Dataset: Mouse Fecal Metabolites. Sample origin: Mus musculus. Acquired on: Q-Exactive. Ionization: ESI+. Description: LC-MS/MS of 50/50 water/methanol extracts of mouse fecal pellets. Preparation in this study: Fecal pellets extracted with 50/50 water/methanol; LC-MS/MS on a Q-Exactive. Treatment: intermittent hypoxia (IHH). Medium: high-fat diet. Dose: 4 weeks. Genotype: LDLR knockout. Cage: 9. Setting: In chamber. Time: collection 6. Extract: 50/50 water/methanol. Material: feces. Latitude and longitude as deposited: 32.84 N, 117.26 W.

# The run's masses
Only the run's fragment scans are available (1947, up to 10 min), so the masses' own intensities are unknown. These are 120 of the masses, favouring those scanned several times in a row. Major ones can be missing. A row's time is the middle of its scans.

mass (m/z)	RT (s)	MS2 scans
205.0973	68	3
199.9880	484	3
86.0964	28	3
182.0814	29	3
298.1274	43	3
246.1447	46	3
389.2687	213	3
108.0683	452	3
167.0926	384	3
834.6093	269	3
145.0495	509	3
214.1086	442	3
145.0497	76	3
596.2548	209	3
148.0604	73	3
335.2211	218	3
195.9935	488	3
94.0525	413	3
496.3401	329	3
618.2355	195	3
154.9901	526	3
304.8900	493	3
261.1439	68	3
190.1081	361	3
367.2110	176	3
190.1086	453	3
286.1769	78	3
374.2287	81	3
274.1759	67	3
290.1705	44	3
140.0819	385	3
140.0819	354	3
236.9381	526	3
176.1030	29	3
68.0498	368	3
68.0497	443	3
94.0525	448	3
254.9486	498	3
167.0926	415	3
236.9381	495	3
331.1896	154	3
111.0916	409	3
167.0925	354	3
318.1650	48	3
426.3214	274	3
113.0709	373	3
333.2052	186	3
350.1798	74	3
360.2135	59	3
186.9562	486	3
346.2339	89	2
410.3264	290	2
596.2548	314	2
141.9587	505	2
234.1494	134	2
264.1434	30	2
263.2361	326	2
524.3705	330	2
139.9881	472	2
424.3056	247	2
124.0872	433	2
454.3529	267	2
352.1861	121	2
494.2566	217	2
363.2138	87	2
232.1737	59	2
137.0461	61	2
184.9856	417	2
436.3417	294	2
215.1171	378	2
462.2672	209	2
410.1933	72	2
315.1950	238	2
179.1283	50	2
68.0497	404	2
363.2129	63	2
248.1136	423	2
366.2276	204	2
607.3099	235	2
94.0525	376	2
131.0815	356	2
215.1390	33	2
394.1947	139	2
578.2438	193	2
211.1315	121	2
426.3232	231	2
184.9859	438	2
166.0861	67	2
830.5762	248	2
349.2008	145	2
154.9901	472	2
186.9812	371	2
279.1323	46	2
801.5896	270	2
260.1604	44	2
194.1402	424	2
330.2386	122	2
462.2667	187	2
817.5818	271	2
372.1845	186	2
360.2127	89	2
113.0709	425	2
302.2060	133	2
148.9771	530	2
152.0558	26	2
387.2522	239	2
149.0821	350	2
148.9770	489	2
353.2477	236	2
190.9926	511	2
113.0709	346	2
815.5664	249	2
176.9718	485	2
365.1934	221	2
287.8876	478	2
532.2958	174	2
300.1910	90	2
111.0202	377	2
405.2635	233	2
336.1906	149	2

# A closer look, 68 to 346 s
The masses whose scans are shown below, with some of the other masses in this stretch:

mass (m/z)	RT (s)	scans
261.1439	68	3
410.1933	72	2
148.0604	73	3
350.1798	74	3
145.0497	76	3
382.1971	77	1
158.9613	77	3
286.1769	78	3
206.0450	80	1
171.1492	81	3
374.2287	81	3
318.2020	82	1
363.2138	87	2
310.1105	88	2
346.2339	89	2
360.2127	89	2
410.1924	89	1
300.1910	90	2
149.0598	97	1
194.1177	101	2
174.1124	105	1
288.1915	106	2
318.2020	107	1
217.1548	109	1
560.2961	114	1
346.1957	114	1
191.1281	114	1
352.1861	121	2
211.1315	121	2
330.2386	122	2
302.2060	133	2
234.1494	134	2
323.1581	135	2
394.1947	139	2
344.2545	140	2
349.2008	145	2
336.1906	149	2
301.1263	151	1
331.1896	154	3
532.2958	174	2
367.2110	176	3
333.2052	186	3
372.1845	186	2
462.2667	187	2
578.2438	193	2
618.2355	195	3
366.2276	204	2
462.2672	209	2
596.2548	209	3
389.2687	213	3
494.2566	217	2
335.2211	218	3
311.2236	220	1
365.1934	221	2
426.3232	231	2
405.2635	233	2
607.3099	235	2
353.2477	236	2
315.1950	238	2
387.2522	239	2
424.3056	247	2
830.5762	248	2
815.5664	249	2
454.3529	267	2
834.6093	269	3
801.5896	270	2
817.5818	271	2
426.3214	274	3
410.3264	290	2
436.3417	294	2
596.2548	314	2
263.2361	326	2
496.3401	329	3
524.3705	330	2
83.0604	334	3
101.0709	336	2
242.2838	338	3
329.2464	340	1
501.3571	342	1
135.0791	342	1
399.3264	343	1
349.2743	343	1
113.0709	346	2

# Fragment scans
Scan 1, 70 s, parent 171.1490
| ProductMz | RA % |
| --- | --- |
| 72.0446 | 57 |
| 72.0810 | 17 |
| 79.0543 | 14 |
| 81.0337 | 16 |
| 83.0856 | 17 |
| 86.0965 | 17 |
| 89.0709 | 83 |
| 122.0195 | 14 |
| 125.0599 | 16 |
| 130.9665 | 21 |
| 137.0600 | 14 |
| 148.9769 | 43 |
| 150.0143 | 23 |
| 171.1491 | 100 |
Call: Ion C9H19N2O+, likely [M+H]+ of C9H18N2O; structure open.
Annotated peaks: m/z 72.0446 C3H6NO+ (loss of C6H13N); m/z 72.0810 C4H10N+ (loss of C5H9NO); m/z 79.0543 C6H7+; m/z 81.0337 C5H5O+; m/z 83.0856 C6H11+ (loss of C3H8N2O); m/z 86.0965 C5H12N+ (loss of C4H7NO); m/z 89.0709 C3H9N2O+ (loss of C6H10); m/z 171.1491 precursor

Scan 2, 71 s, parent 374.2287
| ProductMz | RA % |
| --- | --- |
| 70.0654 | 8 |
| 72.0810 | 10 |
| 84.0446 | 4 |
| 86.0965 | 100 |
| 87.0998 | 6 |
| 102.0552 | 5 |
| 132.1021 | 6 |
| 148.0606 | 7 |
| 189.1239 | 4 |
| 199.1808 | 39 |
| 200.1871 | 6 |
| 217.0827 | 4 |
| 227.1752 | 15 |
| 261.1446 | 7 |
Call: [M+H]+ of C17H31N3O6; a weak lead is Ile-Ile-Glu, CCC(C)C(N)C(=O)NC(C(=O)NC(CCC(=O)O)C(=O)O)C(C)CC or something close to it.
Annotated peaks: m/z 70.0654 C4H8N+; m/z 72.0810 C4H10N+; m/z 86.0965 C5H12N+; m/z 102.0552 C4H8NO2+; m/z 132.1021 C6H14NO2+; m/z 148.0606 C5H10NO4+; m/z 189.1239 C8H17N2O3+; m/z 199.1808 C11H23N2O+; m/z 217.0827 C8H13N2O5+; m/z 227.1752 C12H23N2O2+; m/z 261.1446 C11H21N2O5+
Candidates for C17H31N3O6 [M+H]+, with the chance of each: Ile-Ile-Glu, CCC(C)C(N)C(=O)NC(C(=O)NC(CCC(=O)O)C(=O)O)C(C)CC: 16%; Leu-Leu-Glu, CC(C)CC(N)C(=O)NC(CC(C)C)C(=O)NC(CCC(=O)O)C(=O)O: 10%; Ile-Leu-Glu, CCC(C)C(N)C(=O)NC(CC(C)C)C(=O)NC(CCC(=O)O)C(=O)O: 7%; Leu-Ile-Glu, CCC(C)C(NC(=O)C(N)CC(C)C)C(=O)NC(CCC(=O)O)C(=O)O: 5%; none of these: 62%

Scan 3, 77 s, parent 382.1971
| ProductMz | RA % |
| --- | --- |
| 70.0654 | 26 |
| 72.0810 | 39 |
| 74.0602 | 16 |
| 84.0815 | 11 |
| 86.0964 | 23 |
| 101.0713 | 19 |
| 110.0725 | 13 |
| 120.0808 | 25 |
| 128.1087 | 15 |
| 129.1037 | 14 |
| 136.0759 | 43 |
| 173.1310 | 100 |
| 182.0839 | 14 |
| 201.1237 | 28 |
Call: Composition C18H28N3O6+; not identified further. This scan alone may not settle the call.
Annotated peaks: m/z 70.0654 C4H8N+; m/z 72.0810 C4H10N+; m/z 74.0602 C3H8NO+; m/z 84.0815 C5H10N+; m/z 86.0964 C5H12N+; m/z 101.0713 C4H9N2O+; m/z 120.0808 C8H10N+; m/z 136.0759 C8H10NO+; m/z 182.0839 C12H10N2+•; m/z 201.1237 C9H17N2O3+

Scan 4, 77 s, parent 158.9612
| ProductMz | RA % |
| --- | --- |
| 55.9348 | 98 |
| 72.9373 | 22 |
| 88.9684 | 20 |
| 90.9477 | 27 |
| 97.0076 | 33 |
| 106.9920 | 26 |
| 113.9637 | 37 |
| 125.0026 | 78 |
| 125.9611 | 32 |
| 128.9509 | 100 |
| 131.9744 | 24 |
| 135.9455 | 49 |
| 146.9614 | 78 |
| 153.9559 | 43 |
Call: Likely inorganic or metal-containing ion.

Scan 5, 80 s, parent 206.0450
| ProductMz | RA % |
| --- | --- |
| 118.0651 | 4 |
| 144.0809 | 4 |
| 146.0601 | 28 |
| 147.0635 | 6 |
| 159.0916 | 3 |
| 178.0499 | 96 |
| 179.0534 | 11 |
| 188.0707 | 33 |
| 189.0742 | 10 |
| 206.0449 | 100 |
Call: Likely xanthurenic acid, O=C(O)c1cc(O)c2cccc(O)c2n1 (C10H7NO4, [M+H]+). Class: Quinolines and derivatives.
Annotated peaks: m/z 178.0499 C9H8NO3+ (loss of CO); m/z 206.0449 precursor
Candidates for C10H7NO4 [M+H]+, with the chance of each: xanthurenic acid, O=C(O)c1cc(O)c2cccc(O)c2n1: 75%; none of these: 25%

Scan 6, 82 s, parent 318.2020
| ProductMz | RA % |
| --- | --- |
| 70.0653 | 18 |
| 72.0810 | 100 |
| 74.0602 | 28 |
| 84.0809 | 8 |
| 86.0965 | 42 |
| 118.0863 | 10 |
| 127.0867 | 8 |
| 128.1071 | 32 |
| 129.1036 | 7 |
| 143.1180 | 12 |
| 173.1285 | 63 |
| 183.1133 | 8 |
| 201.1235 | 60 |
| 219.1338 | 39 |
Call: Ion C14H28N3O5+, likely [M+H]+ of C14H27N3O5; structure open.
Annotated peaks: m/z 70.0653 C4H8N+; m/z 72.0810 C4H10N+; m/z 74.0602 C3H8NO+; m/z 84.0809 C5H10N+; m/z 86.0965 C5H12N+; m/z 118.0863 C5H12NO2+; m/z 127.0867 C6H11N2O+; m/z 128.1071 C7H14NO+; m/z 143.1180 C7H15N2O+; m/z 173.1285 C8H17N2O2+; m/z 183.1133 C9H15N2O2+; m/z 201.1235 C9H17N2O3+; m/z 219.1338 C9H19N2O4+ (loss of C5H9NO)
Candidates for C14H27N3O5 [M+H]+, with the chance of each: Val-Thr-Val, CC(C)C(N)C(=O)NC(C(=O)NC(C(=O)O)C(C)C)C(C)O: 26%; none of these: 74%

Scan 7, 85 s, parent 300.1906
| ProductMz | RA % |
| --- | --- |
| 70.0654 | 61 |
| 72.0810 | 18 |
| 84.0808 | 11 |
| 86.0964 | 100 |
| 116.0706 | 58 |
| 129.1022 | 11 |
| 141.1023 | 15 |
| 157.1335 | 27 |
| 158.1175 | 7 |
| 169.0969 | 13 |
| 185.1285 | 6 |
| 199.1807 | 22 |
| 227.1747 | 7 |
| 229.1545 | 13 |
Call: Ion C14H26N3O4+, likely [M+H]+ of C14H25N3O4; structure open. Class: Carboxylic acids and derivatives.
Annotated peaks: m/z 70.0654 C4H8N+; m/z 72.0810 C4H10N+; m/z 84.0808 C5H10N+; m/z 86.0964 C5H12N+; m/z 116.0706 C5H10NO2+; m/z 129.1022 C6H13N2O+; m/z 141.1023 C7H13N2O+; m/z 157.1335 C8H17N2O+; m/z 158.1175 C8H16NO2+; m/z 169.0969 C8H13N2O2+; m/z 185.1285 C9H17N2O2+; m/z 199.1807 C11H23N2O+; m/z 227.1747 C12H23N2O2+ (loss of C2H3NO2); m/z 229.1545 C11H21N2O3+ (loss of C3H5NO)
Candidates for C14H25N3O4 [M+H]+, with the chance of each: Ala-Ile-Pro, CCC(C)C(NC(=O)C(C)N)C(=O)N1CCCC1C(=O)O: 50%; Ala-Leu-Pro, CC(C)CC(NC(=O)C(C)N)C(=O)N1CCCC1C(=O)O: 4%; Leu-Ala-Pro, CC(C)CC(N)C(=O)NC(C)C(=O)N1CCCC1C(=O)O: 3%; none of these: 43%

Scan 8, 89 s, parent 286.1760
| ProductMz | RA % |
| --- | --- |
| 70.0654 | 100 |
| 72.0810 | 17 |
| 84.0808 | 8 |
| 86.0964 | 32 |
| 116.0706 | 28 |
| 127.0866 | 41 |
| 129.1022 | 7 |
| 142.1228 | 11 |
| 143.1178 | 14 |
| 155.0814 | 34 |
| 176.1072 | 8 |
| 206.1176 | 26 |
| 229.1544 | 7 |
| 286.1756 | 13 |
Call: Ion C13H24N3O4+, likely [M+H]+ of C13H23N3O4; structure open.
Annotated peaks: m/z 70.0654 C4H8N+; m/z 72.0810 C4H10N+; m/z 84.0808 C5H10N+; m/z 86.0964 C5H12N+; m/z 116.0706 C5H10NO2+; m/z 127.0866 C6H11N2O+; m/z 129.1022 C6H13N2O+; m/z 142.1228 C8H16NO+; m/z 143.1178 C7H15N2O+; m/z 155.0814 C7H11N2O2+; m/z 176.1072 C11H14NO+; m/z 206.1176 C12H16NO2+; m/z 229.1544 C11H21N2O3+ (loss of C2H3NO); m/z 286.1756 precursor
Candidates for C13H23N3O4 [M+H]+, with the chance of each: Gly-Pro-Ile, CCC(C)C(NC(=O)C1CCCN1C(=O)CN)C(=O)O: 15%; Gly-Pro-Leu, CC(C)CC(NC(=O)C1CCCN1C(=O)CN)C(=O)O: 10%; none of these: 75%

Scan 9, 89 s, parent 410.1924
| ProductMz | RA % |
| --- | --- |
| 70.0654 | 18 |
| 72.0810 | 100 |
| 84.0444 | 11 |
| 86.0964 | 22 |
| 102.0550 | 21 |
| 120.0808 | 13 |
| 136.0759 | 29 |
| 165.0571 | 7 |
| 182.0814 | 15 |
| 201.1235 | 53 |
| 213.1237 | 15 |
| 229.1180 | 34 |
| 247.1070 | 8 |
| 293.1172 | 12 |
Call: Ion C19H28N3O7+, likely [M+H]+ of C19H27N3O7; structure open. Class: Polypeptides.
Annotated peaks: m/z 70.0654 C4H8N+; m/z 72.0810 C4H10N+; m/z 84.0444 C4H6NO+; m/z 86.0964 C5H12N+; m/z 102.0550 C4H8NO2+; m/z 120.0808 C8H10N+; m/z 136.0759 C8H10NO+; m/z 182.0814 C9H12NO3+; m/z 201.1235 C9H17N2O3+; m/z 213.1237 C10H17N2O3+; m/z 229.1180 C10H17N2O4+; m/z 247.1070 C13H15N2O3+; m/z 293.1172 C17H15N3O2+•
Candidates for C19H27N3O7 [M+H]+, with the chance of each: Val-Glu-Tyr, CC(C)C(N)C(=O)NC(CCC(=O)O)C(=O)NC(Cc1ccc(O)cc1)C(=O)O: 48%; Glu-Val-Tyr, CC(C)C(NC(=O)C(N)CCC(=O)O)C(=O)NC(Cc1ccc(O)cc1)C(=O)O: 8%; none of these: 44%

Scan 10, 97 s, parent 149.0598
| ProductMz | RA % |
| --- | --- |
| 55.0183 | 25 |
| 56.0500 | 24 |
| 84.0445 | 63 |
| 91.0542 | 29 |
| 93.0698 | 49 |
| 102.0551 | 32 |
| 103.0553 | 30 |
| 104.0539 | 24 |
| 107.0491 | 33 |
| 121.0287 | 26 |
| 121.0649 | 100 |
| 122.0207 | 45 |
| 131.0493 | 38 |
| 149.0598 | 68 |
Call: Composition C9H9O2+; not identified further. Possibly formed in the source.
Annotated peaks: m/z 55.0183 C3H3O+ (loss of C6H6O); m/z 91.0542 C7H7+ (loss of C2H2O2); m/z 93.0698 C7H9+ (loss of C2O2); m/z 103.0553 C8H7+ (loss of CH2O2); m/z 107.0491 C7H7O+ (loss of C2H2O); m/z 121.0287 C7H5O2+ (loss of C2H4); m/z 121.0649 C8H9O+ (loss of CO); m/z 131.0493 C9H7O+ (loss of H2O); m/z 149.0598 precursor

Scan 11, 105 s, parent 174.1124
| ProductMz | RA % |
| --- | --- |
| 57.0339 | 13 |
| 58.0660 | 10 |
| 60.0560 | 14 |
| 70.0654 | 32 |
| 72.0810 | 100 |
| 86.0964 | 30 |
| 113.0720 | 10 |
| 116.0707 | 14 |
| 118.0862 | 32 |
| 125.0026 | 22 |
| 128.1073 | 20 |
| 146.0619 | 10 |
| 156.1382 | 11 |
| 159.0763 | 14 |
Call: Ion C8H16NO3+, likely [M+H]+ of C8H15NO3; structure open. Class: Carboxylic acids and derivatives.
Annotated peaks: m/z 57.0339 C3H5O+; m/z 58.0660 C3H8N+; m/z 70.0654 C4H8N+; m/z 72.0810 C4H10N+; m/z 86.0964 C5H12N+ (loss of C3H4O3); m/z 116.0707 C5H10NO2+ (loss of C3H6O); m/z 118.0862 C5H12NO2+ (loss of C3H4O); m/z 128.1073 C7H14NO+ (loss of CH2O2)

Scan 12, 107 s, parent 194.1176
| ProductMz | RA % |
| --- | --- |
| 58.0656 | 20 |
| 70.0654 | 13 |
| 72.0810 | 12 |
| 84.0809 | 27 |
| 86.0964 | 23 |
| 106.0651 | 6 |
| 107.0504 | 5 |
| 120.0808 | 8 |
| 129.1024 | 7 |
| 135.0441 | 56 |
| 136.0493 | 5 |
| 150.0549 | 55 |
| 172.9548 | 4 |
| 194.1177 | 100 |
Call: Composition C11H16NO2+; not identified further.
Annotated peaks: m/z 58.0656 C3H8N+; m/z 70.0654 C4H8N+; m/z 72.0810 C4H10N+; m/z 84.0809 C5H10N+; m/z 86.0964 C5H12N+; m/z 106.0651 C7H8N+ (loss of C4H8O2); m/z 107.0504 C7H7O+ (loss of C4H9NO); m/z 120.0808 C8H10N+ (loss of C3H6O2); m/z 135.0441 C8H7O2+ (loss of C3H9N); m/z 150.0549 C8H8NO2+ (loss of C3H8); m/z 194.1177 precursor

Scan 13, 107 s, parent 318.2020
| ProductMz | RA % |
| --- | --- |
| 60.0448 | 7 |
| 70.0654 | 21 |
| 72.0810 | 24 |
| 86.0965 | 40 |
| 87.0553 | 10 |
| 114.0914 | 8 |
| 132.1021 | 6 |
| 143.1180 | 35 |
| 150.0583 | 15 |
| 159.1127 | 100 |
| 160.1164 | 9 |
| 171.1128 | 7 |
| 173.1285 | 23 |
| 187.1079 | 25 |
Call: Ion C14H28N3O5+, likely [M+H]+ of C14H27N3O5; structure open. Class: Carboxylic acids and derivatives.
Annotated peaks: m/z 60.0448 C2H6NO+; m/z 70.0654 C4H8N+; m/z 72.0810 C4H10N+; m/z 86.0965 C5H12N+; m/z 87.0553 C3H7N2O+; m/z 114.0914 C6H12NO+; m/z 132.1021 C6H14NO2+; m/z 143.1180 C7H15N2O+; m/z 159.1127 C7H15N2O2+; m/z 171.1128 C8H15N2O2+; m/z 173.1285 C8H17N2O2+; m/z 187.1079 C8H15N2O3+
Candidates for C14H27N3O5 [M+H]+, with the chance of each: Ser-Val-Leu, CC(C)CC(NC(=O)C(NC(=O)C(N)CO)C(C)C)C(=O)O: 14%; Ser-Val-Ile, CCC(C)C(NC(=O)C(NC(=O)C(N)CO)C(C)C)C(=O)O: 12%; none of these: 74%

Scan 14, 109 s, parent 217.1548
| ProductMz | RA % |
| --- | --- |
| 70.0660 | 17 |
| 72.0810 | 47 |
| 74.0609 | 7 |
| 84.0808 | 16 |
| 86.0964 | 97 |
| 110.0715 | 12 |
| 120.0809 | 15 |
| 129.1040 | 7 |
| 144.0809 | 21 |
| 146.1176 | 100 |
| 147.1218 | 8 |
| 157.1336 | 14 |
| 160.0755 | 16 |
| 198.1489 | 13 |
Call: Ion C10H21N2O3+, likely [M+H]+ of C10H20N2O3; structure open. Class: Carboxylic acids and derivatives.
Annotated peaks: m/z 70.0660 C4H8N+; m/z 72.0810 C4H10N+; m/z 74.0609 C3H8NO+; m/z 84.0808 C5H10N+; m/z 86.0964 C5H12N+; m/z 120.0809 C8H10N+; m/z 146.1176 C7H16NO2+ (loss of C3H5NO); m/z 157.1336 C8H17N2O+ (loss of C2H4O2)

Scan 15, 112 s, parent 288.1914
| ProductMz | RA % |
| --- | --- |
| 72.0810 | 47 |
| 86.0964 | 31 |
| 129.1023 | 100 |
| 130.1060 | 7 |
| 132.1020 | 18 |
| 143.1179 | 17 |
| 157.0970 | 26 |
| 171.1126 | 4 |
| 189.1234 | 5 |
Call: Ion C13H26N3O4+, likely [M+H]+ of C13H25N3O4; structure open. Class: Carboxylic acids and derivatives.
Annotated peaks: m/z 72.0810 C4H10N+; m/z 86.0964 C5H12N+; m/z 129.1023 C6H13N2O+; m/z 132.1020 C6H14NO2+; m/z 143.1179 C7H15N2O+; m/z 157.0970 C7H13N2O2+; m/z 171.1126 C8H15N2O2+; m/z 189.1234 C8H17N2O3+ (loss of C5H9NO)
Candidates for C13H25N3O4 [M+H]+, with the chance of each: Gly-Val-Leu, CC(C)CC(NC(=O)C(NC(=O)CN)C(C)C)C(=O)O: 32%; Gly-Val-Ile, CCC(C)C(NC(=O)C(NC(=O)CN)C(C)C)C(=O)O: 7%; none of these: 61%

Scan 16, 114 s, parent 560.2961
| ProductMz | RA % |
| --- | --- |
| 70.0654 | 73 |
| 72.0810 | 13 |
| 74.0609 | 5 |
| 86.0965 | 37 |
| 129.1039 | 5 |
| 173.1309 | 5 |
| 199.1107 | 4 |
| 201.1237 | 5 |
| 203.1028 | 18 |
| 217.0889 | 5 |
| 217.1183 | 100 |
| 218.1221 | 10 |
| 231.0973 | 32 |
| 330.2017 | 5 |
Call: Ion C24H42N5O10+, likely [M+H]+ of C24H41N5O10; structure open. Class: Polypeptides.
Annotated peaks: m/z 70.0654 C4H8N+; m/z 72.0810 C4H10N+; m/z 74.0609 C3H8NO+; m/z 86.0965 C5H12N+; m/z 201.1237 C9H17N2O3+; m/z 203.1028 C8H15N2O4+; m/z 217.1183 C9H17N2O4+; m/z 231.0973 C9H15N2O5+; m/z 330.2017 C15H28N3O5+
Candidates for C24H41N5O10 [M+H]+, with the chance of each: CCC(C)C(NC(=O)C(CCC(=O)O)NC(=O)C(N)C(C)O)C(=O)N1CCCC1C(=O)NC(C(=O)O)C(C)O (in silico): 12%; CC(C)CC(NC(=O)C(CCC(=O)O)NC(=O)C(N)C(C)O)C(=O)N1CCCC1C(=O)NC(C(=O)O)C(C)O (in silico): 3%; none of these: 85%

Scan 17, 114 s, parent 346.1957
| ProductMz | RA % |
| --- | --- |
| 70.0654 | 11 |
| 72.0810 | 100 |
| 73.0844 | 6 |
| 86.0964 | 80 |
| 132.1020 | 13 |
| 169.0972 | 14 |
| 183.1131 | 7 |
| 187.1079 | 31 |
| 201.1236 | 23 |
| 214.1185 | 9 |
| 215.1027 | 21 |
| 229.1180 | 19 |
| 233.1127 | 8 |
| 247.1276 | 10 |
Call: Ion C15H28N3O6+, likely [M+H]+ of C15H27N3O6; structure open. Class: Polypeptides.
Annotated peaks: m/z 70.0654 C4H8N+; m/z 72.0810 C4H10N+; m/z 86.0964 C5H12N+; m/z 132.1020 C6H14NO2+; m/z 169.0972 C8H13N2O2+; m/z 183.1131 C9H15N2O2+; m/z 187.1079 C8H15N2O3+; m/z 201.1236 C9H17N2O3+; m/z 214.1185 C9H16N3O3+; m/z 215.1027 C9H15N2O4+; m/z 229.1180 C10H17N2O4+; m/z 233.1127 C9H17N2O5+; m/z 247.1276 C10H19N2O5+ (loss of C5H9NO)
Candidates for C15H27N3O6 [M+H]+, with the chance of each: Val-Asp-Ile, CCC(C)C(NC(=O)C(CC(=O)O)NC(=O)C(N)C(C)C)C(=O)O: 9%; Val-Asp-Leu, CC(C)CC(NC(=O)C(CC(=O)O)NC(=O)C(N)C(C)C)C(=O)O: 7%; none of these: 84%

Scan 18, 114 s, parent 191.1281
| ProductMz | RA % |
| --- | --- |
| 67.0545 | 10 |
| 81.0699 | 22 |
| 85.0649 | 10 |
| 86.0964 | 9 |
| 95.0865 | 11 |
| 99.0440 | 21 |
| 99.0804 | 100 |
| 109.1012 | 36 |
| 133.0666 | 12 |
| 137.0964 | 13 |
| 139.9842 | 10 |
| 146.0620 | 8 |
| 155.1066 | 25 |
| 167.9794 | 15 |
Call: Ion C9H19O4+, likely [M+H]+ of C9H18O4; structure open.
Annotated peaks: m/z 67.0545 C5H7+; m/z 81.0699 C6H9+; m/z 85.0649 C5H9O+; m/z 95.0865 C7H11+; m/z 99.0440 C5H7O2+; m/z 99.0804 C6H11O+ (loss of C3H8O3); m/z 109.1012 C8H13+; m/z 137.0964 C9H13O+ (loss of 3 H2O); m/z 155.1066 C9H15O2+ (loss of 2 H2O)

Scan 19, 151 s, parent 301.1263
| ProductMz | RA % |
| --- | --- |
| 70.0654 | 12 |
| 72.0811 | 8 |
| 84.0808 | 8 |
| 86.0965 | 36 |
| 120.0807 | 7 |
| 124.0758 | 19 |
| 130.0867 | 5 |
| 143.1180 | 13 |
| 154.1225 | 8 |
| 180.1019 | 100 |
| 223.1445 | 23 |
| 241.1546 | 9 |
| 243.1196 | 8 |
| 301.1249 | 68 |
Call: Fragments with one fitting formula: 120.0807 C8H10N+, 86.0965 C5H12N+, 84.0808 C5H10N+, 72.0811 C4H10N+, 70.0654 C4H8N+. Often a marker: 86.0965 (leucine or isoleucine immonium); isomers are possible.

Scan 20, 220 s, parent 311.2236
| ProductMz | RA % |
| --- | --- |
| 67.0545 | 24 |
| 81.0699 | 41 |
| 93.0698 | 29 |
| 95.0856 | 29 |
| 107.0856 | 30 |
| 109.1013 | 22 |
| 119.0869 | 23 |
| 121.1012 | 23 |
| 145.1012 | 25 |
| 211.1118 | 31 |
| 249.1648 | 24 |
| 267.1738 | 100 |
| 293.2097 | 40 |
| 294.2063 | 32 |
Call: Ion formula probably C18H31O4+.
Annotated peaks: m/z 67.0545 C5H7+; m/z 81.0699 C6H9+; m/z 93.0698 C7H9+; m/z 95.0856 C7H11+; m/z 107.0856 C8H11+; m/z 109.1013 C8H13+; m/z 121.1012 C9H13+; m/z 145.1012 C11H13+; m/z 293.2097 C18H29O3+ (loss of H2O)

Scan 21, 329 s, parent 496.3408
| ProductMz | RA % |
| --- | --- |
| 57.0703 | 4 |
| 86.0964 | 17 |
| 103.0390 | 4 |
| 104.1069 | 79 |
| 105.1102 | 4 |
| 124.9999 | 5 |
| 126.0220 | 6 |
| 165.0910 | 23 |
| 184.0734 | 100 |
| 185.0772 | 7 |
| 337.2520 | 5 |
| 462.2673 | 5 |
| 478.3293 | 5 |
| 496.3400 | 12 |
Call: Lipid: LPC 16:0 (C24H50NO7P, [M+H]+). The spectrum gives chain length, not branching or attachment site.
Annotated peaks: m/z 57.0703 C4H9+; m/z 86.0964 C5H12N+; m/z 103.0390 C4H7O3+; m/z 104.1069 C5H14NO+; m/z 124.9999 C2H6O4P+; m/z 165.0910 C10H13O2+; m/z 184.0734 C5H15NO4P+; m/z 337.2520 C17H38O4P+; m/z 478.3293 C24H49NO6P+ (loss of H2O); m/z 496.3400 precursor

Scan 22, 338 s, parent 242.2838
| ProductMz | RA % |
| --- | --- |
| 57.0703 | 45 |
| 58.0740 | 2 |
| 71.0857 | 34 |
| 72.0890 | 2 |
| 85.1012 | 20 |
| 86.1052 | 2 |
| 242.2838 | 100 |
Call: Composition C16H36N+; not identified further. Class: Organonitrogen compounds.
Annotated peaks: m/z 57.0703 C4H9+; m/z 71.0857 C5H11+; m/z 85.1012 C6H13+; m/z 242.2838 precursor

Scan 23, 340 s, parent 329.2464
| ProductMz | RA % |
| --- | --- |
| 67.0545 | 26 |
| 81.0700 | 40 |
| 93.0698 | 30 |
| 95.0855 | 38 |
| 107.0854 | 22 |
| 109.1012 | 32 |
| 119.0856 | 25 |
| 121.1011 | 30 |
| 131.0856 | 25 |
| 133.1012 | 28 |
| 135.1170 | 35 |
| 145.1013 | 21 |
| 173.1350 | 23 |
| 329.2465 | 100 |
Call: Composition C22H33O2+; not identified further. Class: Fatty Acyls.
Annotated peaks: m/z 67.0545 C5H7+; m/z 81.0700 C6H9+; m/z 93.0698 C7H9+; m/z 95.0855 C7H11+; m/z 107.0854 C8H11+; m/z 109.1012 C8H13+; m/z 119.0856 C9H11+; m/z 121.1011 C9H13+; m/z 131.0856 C10H11+; m/z 133.1012 C10H13+; m/z 135.1170 C10H15+; m/z 145.1013 C11H13+; m/z 329.2465 precursor

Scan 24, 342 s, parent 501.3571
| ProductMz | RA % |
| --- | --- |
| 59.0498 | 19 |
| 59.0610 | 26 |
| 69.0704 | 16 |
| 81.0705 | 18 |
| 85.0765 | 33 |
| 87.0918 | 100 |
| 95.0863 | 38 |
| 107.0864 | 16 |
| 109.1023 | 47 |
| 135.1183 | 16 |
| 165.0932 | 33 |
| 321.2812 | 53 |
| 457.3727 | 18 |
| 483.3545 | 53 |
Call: Fragments with one fitting formula: 109.1023 C8H13+, 107.0864 C8H11+, 95.0863 C7H11+, 87.0918 C4H11N2+, 85.0765 C4H9N2+, 81.0705 C6H9+, 69.0704 C5H9+, 59.0610 C2H7N2+, 59.0498 C3H7O+.

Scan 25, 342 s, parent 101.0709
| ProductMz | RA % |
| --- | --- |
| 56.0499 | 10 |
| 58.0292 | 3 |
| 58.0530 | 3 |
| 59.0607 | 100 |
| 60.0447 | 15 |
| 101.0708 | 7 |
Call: Ion C4H9N2O+, likely [M+H]+ of C4H8N2O; structure open.
Annotated peaks: m/z 56.0499 C3H6N+ (loss of CH3NO); m/z 59.0607 C2H7N2+ (loss of C2H2O); m/z 60.0447 C2H6NO+ (loss of C2H3N); m/z 101.0708 precursor

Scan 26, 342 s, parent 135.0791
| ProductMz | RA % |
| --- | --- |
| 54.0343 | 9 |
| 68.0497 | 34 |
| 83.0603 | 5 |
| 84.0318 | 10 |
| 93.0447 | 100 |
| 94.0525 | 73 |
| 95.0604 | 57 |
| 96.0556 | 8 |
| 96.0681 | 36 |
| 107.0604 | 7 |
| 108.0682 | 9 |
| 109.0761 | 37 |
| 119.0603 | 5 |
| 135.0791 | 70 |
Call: Fragments with one fitting formula: 95.0604 C5H7N2+, 93.0447 C5H5N2+, 68.0497 C4H6N+.

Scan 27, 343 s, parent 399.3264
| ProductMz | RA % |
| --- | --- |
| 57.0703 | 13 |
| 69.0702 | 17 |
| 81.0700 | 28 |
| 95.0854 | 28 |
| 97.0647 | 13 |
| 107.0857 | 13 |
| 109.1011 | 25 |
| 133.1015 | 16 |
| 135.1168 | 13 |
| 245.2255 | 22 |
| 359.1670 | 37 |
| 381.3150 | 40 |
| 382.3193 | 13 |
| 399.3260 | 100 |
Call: Composition C27H43O2+; not identified further. Class: Steroids and steroid derivatives.
Annotated peaks: m/z 57.0703 C4H9+; m/z 69.0702 C5H9+; m/z 81.0700 C6H9+; m/z 95.0854 C7H11+; m/z 97.0647 C6H9O+; m/z 107.0857 C8H11+; m/z 109.1011 C8H13+; m/z 133.1015 C10H13+; m/z 135.1168 C10H15+; m/z 245.2255 C18H29+; m/z 381.3150 C27H41O+ (loss of H2O); m/z 399.3260 precursor
Candidates for C27H42O2 [M+H]+, with the chance of each: CC(C)CCCC(C)C1CCC2C3CC(=O)C4CC(=O)C=CC4(C)C3CCC12C: 17%; CC(C)CCCC(C)C1CCC2C3CC=C4CC(=O)CCC4(C)C3C(=O)CC12C: 15%; 7-Oxo-cholestenone, CC(C)CCCC(C)C1CCC2C3C(=O)C=C4CC(=O)CCC4(C)C3CCC12C: 8%; CC(C)CCCC(C)C1CCC2C3C=CC4=C(O)C(=O)CCC4(C)C3CCC12C: 7%; none of these: 53%

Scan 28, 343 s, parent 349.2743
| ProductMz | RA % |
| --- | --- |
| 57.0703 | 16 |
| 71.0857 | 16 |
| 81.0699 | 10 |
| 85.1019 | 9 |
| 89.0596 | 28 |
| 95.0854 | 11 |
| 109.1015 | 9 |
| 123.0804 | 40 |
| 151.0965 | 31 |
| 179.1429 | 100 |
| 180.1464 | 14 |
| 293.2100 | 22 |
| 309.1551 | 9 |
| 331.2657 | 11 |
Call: Mass differences fit H2O to 331.2657. Fragments with one fitting formula: 109.1015 C8H13+, 95.0854 C7H11+, 89.0596 C4H9O2+, 85.1019 C6H13+, 81.0699 C6H9+, 71.0857 C5H11+, 57.0703 C4H9+. Often a marker: 89.0596 (polyethylene glycol unit); isomers are possible.

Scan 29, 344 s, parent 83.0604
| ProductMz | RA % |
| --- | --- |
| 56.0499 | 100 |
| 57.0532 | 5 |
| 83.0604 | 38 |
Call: Ion C4H7N2+, likely [M+H]+ of C4H6N2; structure open.
Annotated peaks: m/z 56.0499 C3H6N+ (loss of HCN); m/z 83.0604 precursor
Candidates for C4H6N2 [M+H]+, with the chance of each: Fomepizole, Cc1cn[nH]c1: 39%; 4-methylimidazole, Cc1cnc[nH]1: 9%; none of these: 52%

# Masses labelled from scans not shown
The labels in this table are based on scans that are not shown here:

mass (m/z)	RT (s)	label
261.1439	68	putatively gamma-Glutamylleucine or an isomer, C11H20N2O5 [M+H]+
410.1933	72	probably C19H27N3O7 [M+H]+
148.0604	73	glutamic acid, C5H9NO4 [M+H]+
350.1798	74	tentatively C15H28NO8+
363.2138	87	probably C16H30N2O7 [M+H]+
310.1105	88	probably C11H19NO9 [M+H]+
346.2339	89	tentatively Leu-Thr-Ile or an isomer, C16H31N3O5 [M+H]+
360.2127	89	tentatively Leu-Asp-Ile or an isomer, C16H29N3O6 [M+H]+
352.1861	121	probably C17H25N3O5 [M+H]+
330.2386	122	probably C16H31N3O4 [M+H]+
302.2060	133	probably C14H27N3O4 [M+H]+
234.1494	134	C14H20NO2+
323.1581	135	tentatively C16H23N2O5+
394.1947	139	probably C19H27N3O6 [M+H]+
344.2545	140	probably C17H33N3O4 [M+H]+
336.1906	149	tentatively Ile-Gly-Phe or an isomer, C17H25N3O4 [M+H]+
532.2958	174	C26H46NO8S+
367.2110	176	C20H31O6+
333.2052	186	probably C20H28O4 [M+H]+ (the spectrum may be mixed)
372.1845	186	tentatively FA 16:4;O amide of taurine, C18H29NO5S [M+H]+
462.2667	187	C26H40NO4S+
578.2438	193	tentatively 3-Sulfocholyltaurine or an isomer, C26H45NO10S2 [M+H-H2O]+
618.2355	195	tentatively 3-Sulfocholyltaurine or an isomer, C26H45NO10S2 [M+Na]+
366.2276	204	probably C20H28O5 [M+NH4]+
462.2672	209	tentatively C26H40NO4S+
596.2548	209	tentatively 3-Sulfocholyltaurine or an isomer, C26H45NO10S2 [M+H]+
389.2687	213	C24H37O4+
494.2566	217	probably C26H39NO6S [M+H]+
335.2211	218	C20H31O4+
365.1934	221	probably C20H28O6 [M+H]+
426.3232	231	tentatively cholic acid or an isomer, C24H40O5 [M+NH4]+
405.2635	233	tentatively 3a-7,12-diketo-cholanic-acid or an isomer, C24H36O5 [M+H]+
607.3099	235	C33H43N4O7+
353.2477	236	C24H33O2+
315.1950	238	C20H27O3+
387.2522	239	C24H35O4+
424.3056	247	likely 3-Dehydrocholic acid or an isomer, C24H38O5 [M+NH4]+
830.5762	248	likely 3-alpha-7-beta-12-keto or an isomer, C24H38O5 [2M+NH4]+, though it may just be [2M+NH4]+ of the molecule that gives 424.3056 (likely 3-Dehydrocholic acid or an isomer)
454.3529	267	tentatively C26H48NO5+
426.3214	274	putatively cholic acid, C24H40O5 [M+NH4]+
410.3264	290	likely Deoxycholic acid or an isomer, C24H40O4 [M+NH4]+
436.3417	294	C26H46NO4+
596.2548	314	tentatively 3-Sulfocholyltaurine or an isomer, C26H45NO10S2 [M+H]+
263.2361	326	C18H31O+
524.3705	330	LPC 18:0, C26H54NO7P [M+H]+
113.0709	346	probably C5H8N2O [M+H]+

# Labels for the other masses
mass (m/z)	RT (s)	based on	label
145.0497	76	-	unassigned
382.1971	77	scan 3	probably C18H28N3O6+
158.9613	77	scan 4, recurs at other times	probably an inorganic or metal-containing ion (perhaps background, or a peak's tail)
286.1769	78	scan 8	probably C13H23N3O4 [M+H]+
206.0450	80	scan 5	likely xanthurenic acid, C10H7NO4 [M+H]+
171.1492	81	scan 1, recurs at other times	probably C9H18N2O [M+H]+ (perhaps background, or a peak's tail)
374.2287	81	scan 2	tentatively Ile-Ile-Glu or an isomer, C17H31N3O6 [M+H]+
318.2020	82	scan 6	probably C14H27N3O5 [M+H]+
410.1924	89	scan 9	probably C19H27N3O7 [M+H]+
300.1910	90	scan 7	probably C14H25N3O4 [M+H]+
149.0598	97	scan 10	C9H9O2+
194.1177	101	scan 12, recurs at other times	C11H16NO2+ (perhaps background, or a peak's tail)
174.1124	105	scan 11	probably C8H15NO3 [M+H]+
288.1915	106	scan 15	probably C13H25N3O4 [M+H]+
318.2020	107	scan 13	probably C14H27N3O5 [M+H]+
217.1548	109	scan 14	probably C10H20N2O3 [M+H]+
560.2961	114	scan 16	probably C24H41N5O10 [M+H]+
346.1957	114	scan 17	probably C15H27N3O6 [M+H]+
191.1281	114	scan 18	probably C9H18O4 [M+H]+
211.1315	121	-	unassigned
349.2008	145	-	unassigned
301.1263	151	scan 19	unassigned
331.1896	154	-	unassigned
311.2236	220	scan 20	tentatively C18H31O4+
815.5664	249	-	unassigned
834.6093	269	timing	probably [2M+NH4]+ of the molecule that gives 426.3214 (putatively cholic acid)
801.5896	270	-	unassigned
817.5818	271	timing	probably [2M+H]+ of the molecule that gives 426.3214 (putatively cholic acid)
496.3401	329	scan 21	LPC 16:0, C24H50NO7P [M+H]+
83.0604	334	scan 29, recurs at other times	probably C4H6N2 [M+H]+ (perhaps background, or a peak's tail)
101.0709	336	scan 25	probably C4H8N2O [M+H]+
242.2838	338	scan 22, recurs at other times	C16H36N+ (perhaps background, or a peak's tail)
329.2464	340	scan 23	C22H33O2+
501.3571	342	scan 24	unassigned
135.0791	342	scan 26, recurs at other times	unassigned (perhaps background, or a peak's tail)
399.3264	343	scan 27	C27H43O2+
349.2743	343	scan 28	unassigned

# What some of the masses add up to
- At 274 s, 3 masses probably come from one molecule, putatively cholic acid (C24H40O5): 426.3214 [M+NH4]+, 817.5818 [2M+H]+ and 834.6093 [2M+NH4]+.